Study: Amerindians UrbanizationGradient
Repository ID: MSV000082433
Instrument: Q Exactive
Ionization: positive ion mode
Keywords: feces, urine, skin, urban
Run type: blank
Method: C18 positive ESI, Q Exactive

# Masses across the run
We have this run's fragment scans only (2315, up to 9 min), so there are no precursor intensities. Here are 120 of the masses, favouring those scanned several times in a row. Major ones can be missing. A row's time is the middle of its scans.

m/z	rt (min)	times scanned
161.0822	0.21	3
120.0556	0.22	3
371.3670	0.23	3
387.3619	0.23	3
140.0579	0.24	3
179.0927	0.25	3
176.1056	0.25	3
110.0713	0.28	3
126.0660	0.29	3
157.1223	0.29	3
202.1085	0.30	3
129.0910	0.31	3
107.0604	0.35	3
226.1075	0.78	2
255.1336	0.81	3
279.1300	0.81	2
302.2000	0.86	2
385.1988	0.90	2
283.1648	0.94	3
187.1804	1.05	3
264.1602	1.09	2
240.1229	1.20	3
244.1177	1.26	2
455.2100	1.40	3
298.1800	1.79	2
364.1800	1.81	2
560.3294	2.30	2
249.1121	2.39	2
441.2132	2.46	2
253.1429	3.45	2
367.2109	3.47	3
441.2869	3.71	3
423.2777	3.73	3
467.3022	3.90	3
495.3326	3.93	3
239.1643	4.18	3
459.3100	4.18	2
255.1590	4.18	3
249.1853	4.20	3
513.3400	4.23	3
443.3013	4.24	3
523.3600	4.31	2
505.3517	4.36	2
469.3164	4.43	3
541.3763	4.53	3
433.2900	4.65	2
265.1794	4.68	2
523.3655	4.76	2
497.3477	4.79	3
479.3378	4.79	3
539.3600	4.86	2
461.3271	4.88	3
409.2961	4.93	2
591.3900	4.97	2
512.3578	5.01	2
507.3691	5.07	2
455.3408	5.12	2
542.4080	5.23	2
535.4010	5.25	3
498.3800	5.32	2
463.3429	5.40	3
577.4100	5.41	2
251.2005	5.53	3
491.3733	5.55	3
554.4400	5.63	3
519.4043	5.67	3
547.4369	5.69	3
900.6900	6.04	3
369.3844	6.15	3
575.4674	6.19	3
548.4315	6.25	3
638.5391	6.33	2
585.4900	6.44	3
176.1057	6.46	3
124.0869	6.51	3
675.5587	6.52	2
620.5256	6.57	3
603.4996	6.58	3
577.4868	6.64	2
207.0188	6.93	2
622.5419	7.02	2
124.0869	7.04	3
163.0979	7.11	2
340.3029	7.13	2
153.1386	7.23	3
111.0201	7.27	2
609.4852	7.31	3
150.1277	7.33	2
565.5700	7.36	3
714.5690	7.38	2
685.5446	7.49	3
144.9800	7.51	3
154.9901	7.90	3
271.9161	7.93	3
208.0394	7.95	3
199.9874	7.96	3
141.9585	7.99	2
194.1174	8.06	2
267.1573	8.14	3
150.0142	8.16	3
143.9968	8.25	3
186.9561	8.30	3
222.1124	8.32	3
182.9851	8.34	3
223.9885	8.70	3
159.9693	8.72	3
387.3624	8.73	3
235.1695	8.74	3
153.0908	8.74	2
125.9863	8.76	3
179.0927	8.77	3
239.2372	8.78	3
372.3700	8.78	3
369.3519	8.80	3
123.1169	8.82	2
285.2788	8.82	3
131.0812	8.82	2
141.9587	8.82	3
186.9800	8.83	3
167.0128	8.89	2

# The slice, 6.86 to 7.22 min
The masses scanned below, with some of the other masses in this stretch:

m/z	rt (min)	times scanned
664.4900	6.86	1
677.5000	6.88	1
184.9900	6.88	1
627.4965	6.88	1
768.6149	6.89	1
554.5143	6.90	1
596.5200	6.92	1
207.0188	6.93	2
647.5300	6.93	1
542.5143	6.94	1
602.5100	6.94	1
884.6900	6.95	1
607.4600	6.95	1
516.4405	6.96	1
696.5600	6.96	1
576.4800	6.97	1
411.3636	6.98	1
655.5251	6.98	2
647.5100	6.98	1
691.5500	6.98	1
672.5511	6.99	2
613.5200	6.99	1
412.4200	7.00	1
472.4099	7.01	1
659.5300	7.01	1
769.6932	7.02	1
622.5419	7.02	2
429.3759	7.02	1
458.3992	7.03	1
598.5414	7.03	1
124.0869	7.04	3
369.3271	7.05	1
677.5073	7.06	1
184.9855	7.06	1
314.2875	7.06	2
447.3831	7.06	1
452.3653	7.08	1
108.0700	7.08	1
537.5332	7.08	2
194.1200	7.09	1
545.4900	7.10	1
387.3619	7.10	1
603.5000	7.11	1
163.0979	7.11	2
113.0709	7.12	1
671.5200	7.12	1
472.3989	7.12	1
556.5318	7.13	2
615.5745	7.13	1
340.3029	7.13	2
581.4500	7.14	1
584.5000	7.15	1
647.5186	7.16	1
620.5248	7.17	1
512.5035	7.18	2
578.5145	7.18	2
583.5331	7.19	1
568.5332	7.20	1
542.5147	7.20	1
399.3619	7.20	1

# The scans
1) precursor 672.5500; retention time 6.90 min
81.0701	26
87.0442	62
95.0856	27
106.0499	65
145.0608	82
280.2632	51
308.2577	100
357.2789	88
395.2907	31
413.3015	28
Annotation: [M+NH4]+ of C37H70N2O7; a weak lead is CC(C)CCCCCCCCCCCC(=O)OC(CCCCCCCCCCCC(C)C)CC(=O)NCC(=O)NC(CO)C(=O)O or something close to it.
Peaks: 81.0701: C6H9+ | 87.0442: C4H7O2+ | 95.0856: C7H11+ | 106.0499: C3H8NO3+ | 145.0608: C5H9N2O3+ | 280.2632: C18H34NO+ | 308.2577: C19H34NO2+ | 357.2789: C24H37O2+ | 413.3015: C22H41N2O5+
Ranked candidates for C37H70N2O7 [M+NH4]+: CC(C)CCCCCCCCCCCC(=O)OC(CCCCCCCCCCCC(C)C)CC(=O)NCC(=O)NC(CO)C(=O)O (0.20) | none of these (0.80)

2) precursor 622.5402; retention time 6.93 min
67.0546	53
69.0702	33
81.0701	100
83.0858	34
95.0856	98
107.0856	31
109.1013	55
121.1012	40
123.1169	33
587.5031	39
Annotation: Best ion formula, uncertain: C38H72NO5+.
Peaks: 67.0546: C5H7+ | 69.0702: C5H9+ | 81.0701: C6H9+ | 83.0858: C6H11+ | 95.0856: C7H11+ | 107.0856: C8H11+ | 109.1013: C8H13+ | 123.1169: C9H15+ | 587.5031: C38H67O4+

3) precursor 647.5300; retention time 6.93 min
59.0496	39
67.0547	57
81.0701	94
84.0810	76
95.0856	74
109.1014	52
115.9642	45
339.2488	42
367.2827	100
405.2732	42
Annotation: Fragments with one fitting formula: 109.1014 C8H13+, 95.0856 C7H11+, 84.0810 C5H10N+, 81.0701 C6H9+, 67.0547 C5H7+, 59.0496 C3H7O+.

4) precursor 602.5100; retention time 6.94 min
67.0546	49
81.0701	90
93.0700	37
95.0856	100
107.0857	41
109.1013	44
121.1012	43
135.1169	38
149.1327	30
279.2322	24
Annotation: Fragments with one fitting formula: 149.1327 C11H17+, 135.1169 C10H15+, 109.1013 C8H13+, 107.0857 C8H11+, 95.0856 C7H11+, 93.0700 C7H9+, 81.0701 C6H9+, 67.0546 C5H7+. Formula candidates: C33H68N3O6+, score 0.16.

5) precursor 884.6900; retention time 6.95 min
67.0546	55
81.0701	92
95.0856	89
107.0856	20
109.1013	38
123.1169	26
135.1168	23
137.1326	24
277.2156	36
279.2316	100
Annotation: Fragments with one fitting formula: 137.1326 C10H17+, 135.1168 C10H15+, 123.1169 C9H15+, 109.1013 C8H13+, 107.0856 C8H11+, 95.0856 C7H11+, 81.0701 C6H9+, 67.0546 C5H7+.

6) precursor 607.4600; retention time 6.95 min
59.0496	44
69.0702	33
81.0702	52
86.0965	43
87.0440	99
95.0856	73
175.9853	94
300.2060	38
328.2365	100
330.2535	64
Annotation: Fragments with one fitting formula: 95.0856 C7H11+, 87.0440 C4H7O2+, 86.0965 C5H12N+, 81.0702 C6H9+, 69.0702 C5H9+, 59.0496 C3H7O+.

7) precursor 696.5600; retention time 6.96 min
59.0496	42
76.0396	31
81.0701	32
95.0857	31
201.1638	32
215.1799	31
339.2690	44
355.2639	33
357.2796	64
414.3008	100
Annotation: Fragments with one fitting formula: 95.0857 C7H11+, 81.0701 C6H9+, 76.0396 C2H6NO2+, 59.0496 C3H7O+. Formula candidates: C37H78NO10+, score 0.39; C44H74NO5+, score 0.13.

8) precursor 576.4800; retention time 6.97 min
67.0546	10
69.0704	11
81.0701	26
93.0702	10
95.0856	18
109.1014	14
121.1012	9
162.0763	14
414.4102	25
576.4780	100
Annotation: Formula candidates: C32H66NO7+, score 0.54; C39H62NO2+, score 0.46. Top candidate: [M+H]+ of C32H65NO7. Assuming C32H66NO7+: assigned product ions: 414.4102 C29H52N+, 162.0763 C6H12NO4+, 109.1014 C8H13+, 95.0856 C7H11+, 93.0702 C7H9+, 81.0701 C6H9+, 69.0704 C5H9+, 67.0546 C5H7+.

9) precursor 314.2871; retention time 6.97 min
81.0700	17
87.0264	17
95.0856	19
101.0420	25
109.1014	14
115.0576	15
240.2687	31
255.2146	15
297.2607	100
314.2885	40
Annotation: Neutral losses: NH3 to 297.2607, C3H9N to 255.2146. Formula candidates: C19H40NS+, score 0.57. Top candidate: [M+H]+ of C19H39NS. Assuming C19H40NS+: assigned product ions: 297.2607 C19H37S+, 255.2146 C16H31S+, 240.2687 C16H34N+, 115.0576 C6H11S+, 109.1014 C8H13+, 101.0420 C5H9S+, 95.0856 C7H11+, 87.0264 C4H7S+, 81.0700 C6H9+.

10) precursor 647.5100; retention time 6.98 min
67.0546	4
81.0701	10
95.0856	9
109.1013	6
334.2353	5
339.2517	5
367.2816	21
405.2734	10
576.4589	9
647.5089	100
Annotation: Fragments with one fitting formula: 109.1013 C8H13+, 95.0856 C7H11+, 81.0701 C6H9+, 67.0546 C5H7+.

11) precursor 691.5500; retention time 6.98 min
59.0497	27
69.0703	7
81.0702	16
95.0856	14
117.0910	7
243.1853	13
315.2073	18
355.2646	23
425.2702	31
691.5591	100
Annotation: Fragments with one fitting formula: 95.0856 C7H11+, 81.0702 C6H9+, 69.0703 C5H9+, 59.0497 C3H7O+.

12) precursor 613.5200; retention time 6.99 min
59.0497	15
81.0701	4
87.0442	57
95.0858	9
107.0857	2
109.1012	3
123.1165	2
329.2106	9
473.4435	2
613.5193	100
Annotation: Formula candidates: C40H69O4+, score 0.73. Top candidate: [M+H]+ of C40H68O4. Assuming C40H69O4+: assigned ions: 329.2106 C21H29O3+, 123.1165 C9H15+, 109.1012 C8H13+, 107.0857 C8H11+, 95.0858 C7H11+, 87.0442 C4H7O2+, 81.0701 C6H9+, 59.0497 C3H7O+.

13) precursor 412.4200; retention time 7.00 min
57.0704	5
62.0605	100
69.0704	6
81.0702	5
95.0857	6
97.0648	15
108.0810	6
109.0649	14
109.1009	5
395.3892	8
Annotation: Fragments with one fitting formula: 108.0810 C7H10N+, 95.0857 C7H11+, 81.0702 C6H9+, 69.0704 C5H9+, 62.0605 C2H8NO+, 57.0704 C4H9+.

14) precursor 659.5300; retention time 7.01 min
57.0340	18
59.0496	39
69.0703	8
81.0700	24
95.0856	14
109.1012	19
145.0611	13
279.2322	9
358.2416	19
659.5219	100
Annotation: Fragments with one fitting formula: 109.1012 C8H13+, 95.0856 C7H11+, 81.0700 C6H9+, 69.0703 C5H9+, 59.0496 C3H7O+, 57.0340 C3H5O+.

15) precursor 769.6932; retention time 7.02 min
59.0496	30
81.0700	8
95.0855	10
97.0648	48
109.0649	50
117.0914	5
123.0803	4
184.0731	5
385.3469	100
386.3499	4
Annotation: Fragments with one fitting formula: 95.0855 C7H11+, 81.0700 C6H9+, 59.0496 C3H7O+.

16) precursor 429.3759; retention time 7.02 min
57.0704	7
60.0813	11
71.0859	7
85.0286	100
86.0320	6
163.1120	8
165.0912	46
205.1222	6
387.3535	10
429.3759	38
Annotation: Best ion formula, uncertain: C29H49O2+. This scan alone may not settle the call.
Peaks: 57.0704: C4H9+ | 71.0859: C5H11+ | 85.0286: C4H5O2+ | 163.1120: C11H15O+ | 165.0912: C10H13O2+ | 205.1222: C13H17O2+ | 429.3759: C29H49O2+ (precursor)
Ranked candidates for C29H48O2 [M+H]+: Cc1c(C)c2c(c(C)c1O)CCC(C)(C=CCC(C)CCCC(C)CCCC(C)C)O2 (0.18) | CC(=CCC1=C(C)C(=O)C(C)=C(C)C1=O)CCCC(C)CCCC(C)CCCC(C)C (0.04) | none of these (0.78)

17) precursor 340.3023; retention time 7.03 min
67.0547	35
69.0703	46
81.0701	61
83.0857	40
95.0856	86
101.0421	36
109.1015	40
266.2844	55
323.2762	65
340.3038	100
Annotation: Best ion formula, uncertain: C21H42NS+.
Peaks: 67.0547: C5H7+ | 69.0703: C5H9+ | 81.0701: C6H9+ | 83.0857: C6H11+ | 95.0856: C7H11+ | 101.0421: C5H9S+ | 109.1015: C8H13+ | 266.2844: C18H36N+ | 323.2762: C21H39S+ | 340.3038: C21H42NS+ (precursor)

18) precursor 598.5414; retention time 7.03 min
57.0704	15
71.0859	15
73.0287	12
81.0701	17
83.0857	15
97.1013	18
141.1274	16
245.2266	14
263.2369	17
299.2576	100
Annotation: Ion C36H72NO5+, likely [M+NH4]+ of C36H68O5; structure open.
Peaks: 57.0704: C4H9+ | 71.0859: C5H11+ | 73.0287: C3H5O2+ | 81.0701: C6H9+ | 83.0857: C6H11+ | 97.1013: C7H13+ | 141.1274: C9H17O+ | 245.2266: C18H29+ | 263.2369: C18H31O+ | 299.2576: C18H35O3+

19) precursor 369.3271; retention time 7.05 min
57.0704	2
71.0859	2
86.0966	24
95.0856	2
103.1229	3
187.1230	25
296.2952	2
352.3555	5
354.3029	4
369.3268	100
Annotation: Best ion formula, uncertain: C25H41N2+. This scan alone may not settle the call.
Peaks: 57.0704: C4H9+ | 71.0859: C5H11+ | 86.0966: C5H12N+ | 95.0856: C7H11+ | 103.1229: C5H15N2+ | 187.1230: C12H15N2+ | 354.3029: C24H38N2+• | 369.3268: C25H41N2+ (precursor)

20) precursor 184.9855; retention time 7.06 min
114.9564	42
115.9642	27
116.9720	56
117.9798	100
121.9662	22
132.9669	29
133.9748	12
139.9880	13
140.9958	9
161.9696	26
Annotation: Likely inorganic or metal-containing ion.

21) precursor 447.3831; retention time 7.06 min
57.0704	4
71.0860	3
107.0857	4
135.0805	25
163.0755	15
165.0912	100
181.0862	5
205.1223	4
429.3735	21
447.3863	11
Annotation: [M+H]+ of C29H50O3; a weak lead is Tocopherylquinone, CC1=C(C)C(=O)C(CCC(C)(O)CCCC(C)CCCC(C)CCCC(C)C)=C(C)C1=O or something close to it. Class: Prenol lipids.
Peaks: 57.0704: C4H9+ | 135.0805: C9H11O+ | 163.0755: C10H11O2+ | 165.0912: C10H13O2+ | 181.0862: C10H13O3+ | 429.3735: C29H49O2+ | 447.3863: C29H51O3+ (precursor)

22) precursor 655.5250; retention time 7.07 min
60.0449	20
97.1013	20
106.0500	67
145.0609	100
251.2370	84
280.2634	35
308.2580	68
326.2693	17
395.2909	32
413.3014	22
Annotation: Appears at about the same time as scan 1, and together they fit one molecule, C37H70N2O7, as [M+NH4]+ there and [M+H]+ here. So this ion is probably C37H71N2O7+.
Peaks: 60.0449: C2H6NO+ | 97.1013: C7H13+ | 106.0500: C3H8NO3+ | 145.0609: C5H9N2O3+ | 251.2370: C17H31O+ | 280.2634: C18H34NO+ | 308.2580: C19H34NO2+ | 326.2693: C19H36NO3+ | 395.2909: C22H39N2O4+ | 413.3014: C22H41N2O5+

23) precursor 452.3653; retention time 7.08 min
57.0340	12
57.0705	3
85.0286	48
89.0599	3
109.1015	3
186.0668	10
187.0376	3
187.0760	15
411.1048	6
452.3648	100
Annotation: Fragments with one fitting formula: 109.1015 C8H13+, 89.0599 C4H9O2+, 85.0286 C4H5O2+, 57.0705 C4H9+, 57.0340 C3H5O+. Formula candidates: C27H51NO2P+, score 0.48.

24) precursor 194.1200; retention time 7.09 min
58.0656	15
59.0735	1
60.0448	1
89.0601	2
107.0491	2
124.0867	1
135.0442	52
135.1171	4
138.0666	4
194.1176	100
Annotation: Ion C11H16NO2+, likely [M+H]+ of C11H15NO2; structure open.
Peaks: 58.0656: C3H8N+ | 107.0491: C7H7O+ | 135.0442: C8H7O2+ | 135.1171: C10H15+ | 194.1176: C11H16NO2+ (precursor)
Ranked candidates for C11H15NO2 [M+H]+: Butyl 4-aminobenzoate, CCCCOC(=O)c1ccc(N)cc1 (0.17) | pentyl pyridine-4-carboxylate, CCCCCOC(=O)c1ccncc1 (0.04) | none of these (0.79)

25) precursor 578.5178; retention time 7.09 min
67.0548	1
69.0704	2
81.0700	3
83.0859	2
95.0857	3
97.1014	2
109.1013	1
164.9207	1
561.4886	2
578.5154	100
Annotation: Formula candidates: C36H68NO4+, score 0.53. Top candidate: [M+NH4]+ of C36H64O4. Assuming C36H68NO4+: fragment formulas: 561.4886 C36H65O4+, 109.1013 C8H13+, 97.1014 C7H13+, 95.0857 C7H11+, 83.0859 C6H11+, 81.0700 C6H9+, 69.0704 C5H9+, 67.0548 C5H7+.

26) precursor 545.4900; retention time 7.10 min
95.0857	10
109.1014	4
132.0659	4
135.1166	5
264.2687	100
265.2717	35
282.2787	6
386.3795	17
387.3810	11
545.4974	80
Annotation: Fragments with one fitting formula: 135.1166 C10H15+, 95.0857 C7H11+.

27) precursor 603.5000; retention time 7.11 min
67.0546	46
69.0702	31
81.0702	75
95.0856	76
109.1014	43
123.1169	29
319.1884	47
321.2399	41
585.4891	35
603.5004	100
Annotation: Elutes with scan 18, and together they fit one molecule, C36H68O5, as [M+NH4]+ there and [M+Na]+ here. From this scan alone: Best ion formula, uncertain: C38H67O5+.
Peaks: 67.0546: C5H7+ | 69.0702: C5H9+ | 81.0702: C6H9+ | 95.0856: C7H11+ | 109.1014: C8H13+ | 123.1169: C9H15+ | 585.4891: C38H65O4+ | 603.5004: C38H67O5+ (precursor)

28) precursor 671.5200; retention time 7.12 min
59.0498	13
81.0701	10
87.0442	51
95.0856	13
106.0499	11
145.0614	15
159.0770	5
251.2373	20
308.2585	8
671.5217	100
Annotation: Fragments with one fitting formula: 106.0499 C3H8NO3+, 95.0856 C7H11+, 87.0442 C4H7O2+, 81.0701 C6H9+, 59.0498 C3H7O+.

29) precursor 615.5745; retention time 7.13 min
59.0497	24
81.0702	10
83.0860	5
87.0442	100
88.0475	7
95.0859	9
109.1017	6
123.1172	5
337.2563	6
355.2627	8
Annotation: Formula candidates: C38H79O3S+, score 0.81; C41H75O3+, score 0.16. Top candidate: [M+H]+ of C38H78O3S. Assuming C38H79O3S+: assigned ions: 123.1172 C9H15+, 109.1017 C8H13+, 95.0859 C7H11+, 87.0442 C4H7O2+, 83.0860 C6H11+, 81.0702 C6H9+, 59.0497 C3H7O+.

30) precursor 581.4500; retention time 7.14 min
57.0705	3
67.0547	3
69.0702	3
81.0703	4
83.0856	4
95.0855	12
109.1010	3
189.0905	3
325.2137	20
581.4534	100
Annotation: Fragments with one fitting formula: 109.1010 C8H13+, 95.0855 C7H11+, 83.0856 C6H11+, 81.0703 C6H9+, 69.0702 C5H9+, 67.0547 C5H7+, 57.0705 C4H9+. Formula candidates: C33H61N2O6+, score 0.08.

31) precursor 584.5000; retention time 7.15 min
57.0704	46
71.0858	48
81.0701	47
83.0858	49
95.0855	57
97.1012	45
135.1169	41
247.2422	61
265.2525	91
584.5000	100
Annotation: A weak lead: Cer 36:3;O2, C36H67NO3, [M+Na]+. This ion alone may not settle the call.
Peaks: 57.0704: C4H9+ | 71.0858: C5H11+ | 81.0701: C6H9+ | 83.0858: C6H11+ | 95.0855: C7H11+ | 97.1012: C7H13+ | 135.1169: C10H15+ | 247.2422: C18H31+ | 265.2525: C18H33O+ | 584.5000: C36H67NNaO3+ (precursor)

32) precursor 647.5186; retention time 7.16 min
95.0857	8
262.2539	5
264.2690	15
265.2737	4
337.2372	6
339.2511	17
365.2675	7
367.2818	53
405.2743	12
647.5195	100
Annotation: Fragments with one fitting formula: 95.0857 C7H11+. Formula candidates: C35H71N2O8+, score 0.15.

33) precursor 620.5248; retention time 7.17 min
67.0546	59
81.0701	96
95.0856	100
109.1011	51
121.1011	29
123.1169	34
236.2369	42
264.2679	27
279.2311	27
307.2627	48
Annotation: Best ion formula, uncertain: C38H70NO5+.
Peaks: 67.0546: C5H7+ | 81.0701: C6H9+ | 95.0856: C7H11+ | 109.1011: C8H13+ | 123.1169: C9H15+ | 236.2369: C16H30N+ | 264.2679: C18H34N+ | 279.2311: C18H31O2+ | 307.2627: C20H35O2+

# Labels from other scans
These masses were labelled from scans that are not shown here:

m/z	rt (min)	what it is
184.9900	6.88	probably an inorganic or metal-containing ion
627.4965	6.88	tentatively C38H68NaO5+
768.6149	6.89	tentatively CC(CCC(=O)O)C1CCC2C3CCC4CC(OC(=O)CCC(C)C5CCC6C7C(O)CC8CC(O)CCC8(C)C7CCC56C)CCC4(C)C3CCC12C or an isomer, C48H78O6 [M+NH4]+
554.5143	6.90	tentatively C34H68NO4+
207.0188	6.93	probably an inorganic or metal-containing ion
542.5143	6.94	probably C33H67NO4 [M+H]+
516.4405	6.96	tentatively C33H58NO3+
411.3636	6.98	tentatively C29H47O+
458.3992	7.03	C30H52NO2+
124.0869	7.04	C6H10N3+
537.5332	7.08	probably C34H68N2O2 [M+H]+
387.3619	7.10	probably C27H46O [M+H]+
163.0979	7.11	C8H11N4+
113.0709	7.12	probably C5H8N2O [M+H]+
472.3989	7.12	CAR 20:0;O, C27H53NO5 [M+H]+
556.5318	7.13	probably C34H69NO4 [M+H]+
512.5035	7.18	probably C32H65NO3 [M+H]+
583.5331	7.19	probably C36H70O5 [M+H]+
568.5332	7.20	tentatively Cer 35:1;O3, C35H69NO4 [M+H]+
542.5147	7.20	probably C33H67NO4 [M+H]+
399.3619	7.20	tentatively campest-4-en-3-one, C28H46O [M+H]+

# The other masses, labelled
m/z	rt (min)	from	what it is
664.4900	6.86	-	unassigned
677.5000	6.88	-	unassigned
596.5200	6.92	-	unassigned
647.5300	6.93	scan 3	unassigned
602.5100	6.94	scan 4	unassigned
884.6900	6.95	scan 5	unassigned
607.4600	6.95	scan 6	unassigned
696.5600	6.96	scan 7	unassigned
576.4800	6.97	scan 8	unassigned
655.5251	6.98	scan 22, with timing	probably [M+H]+ of the molecule that gives 672.5511 (C37H70N2O7)
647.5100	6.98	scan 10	unassigned
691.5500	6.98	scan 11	unassigned
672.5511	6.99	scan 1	tentatively CC(C)CCCCCCCCCCCC(=O)OC(CCCCCCCCCCCC(C)C)CC(=O)NCC(=O)NC(CO)C(=O)O or an isomer, C37H70N2O7 [M+NH4]+
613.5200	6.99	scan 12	unassigned
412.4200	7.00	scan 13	unassigned
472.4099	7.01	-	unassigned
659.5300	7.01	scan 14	unassigned
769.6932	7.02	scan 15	unassigned
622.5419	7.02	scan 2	tentatively C38H72NO5+
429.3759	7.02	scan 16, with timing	probably [M+H-H2O]+ of the molecule that gives 447.3831 (tentatively Tocopherylquinone or an isomer)
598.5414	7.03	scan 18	probably C36H68O5 [M+NH4]+
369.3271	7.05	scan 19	tentatively C25H41N2+
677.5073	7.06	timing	probably [M+Na]+ of the molecule that gives 672.5511 (C37H70N2O7)
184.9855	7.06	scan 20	probably an inorganic or metal-containing ion
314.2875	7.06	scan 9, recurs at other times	unassigned (perhaps background, or a peak's tail)
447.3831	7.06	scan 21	tentatively Tocopherylquinone or an isomer, C29H50O3 [M+H]+
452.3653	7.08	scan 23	unassigned
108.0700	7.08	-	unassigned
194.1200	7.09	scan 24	probably C11H15NO2 [M+H]+
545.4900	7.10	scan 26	unassigned
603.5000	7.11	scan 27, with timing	tentatively C38H67O5+, though it may just be [M+Na]+ of the molecule that gives 598.5414 (C36H68O5)
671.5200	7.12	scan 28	unassigned
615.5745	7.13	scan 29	unassigned
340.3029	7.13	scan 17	tentatively C21H42NS+
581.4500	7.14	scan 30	unassigned
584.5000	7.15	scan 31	tentatively Cer 36:3;O2, C36H67NO3 [M+Na]+
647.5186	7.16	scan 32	unassigned
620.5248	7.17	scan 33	tentatively C38H70NO5+
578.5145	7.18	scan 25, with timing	probably [M+Na]+ of the molecule that gives 556.5318 (C34H69NO4)

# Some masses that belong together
- At 6.99 min, 3 masses probably come from one molecule, tentatively CC(C)CCCCCCCCCCCC(=O)OC(CCCCCCCCCCCC(C)C)CC(=O)NCC(=O)NC(CO)C(=O)O or an isomer (C37H70N2O7): 672.5511 [M+NH4]+, 655.5251 [M+H]+ and 677.5073 [M+Na]+.
- At 7.06 min, 2 masses probably come from one molecule, tentatively Tocopherylquinone or an isomer (C29H50O3): 447.3831 [M+H]+ and 429.3759 [M+H-H2O]+.
- At 7.13 min, 2 masses probably come from one molecule, C34H69NO4: 556.5318 [M+H]+ and 578.5145 [M+Na]+.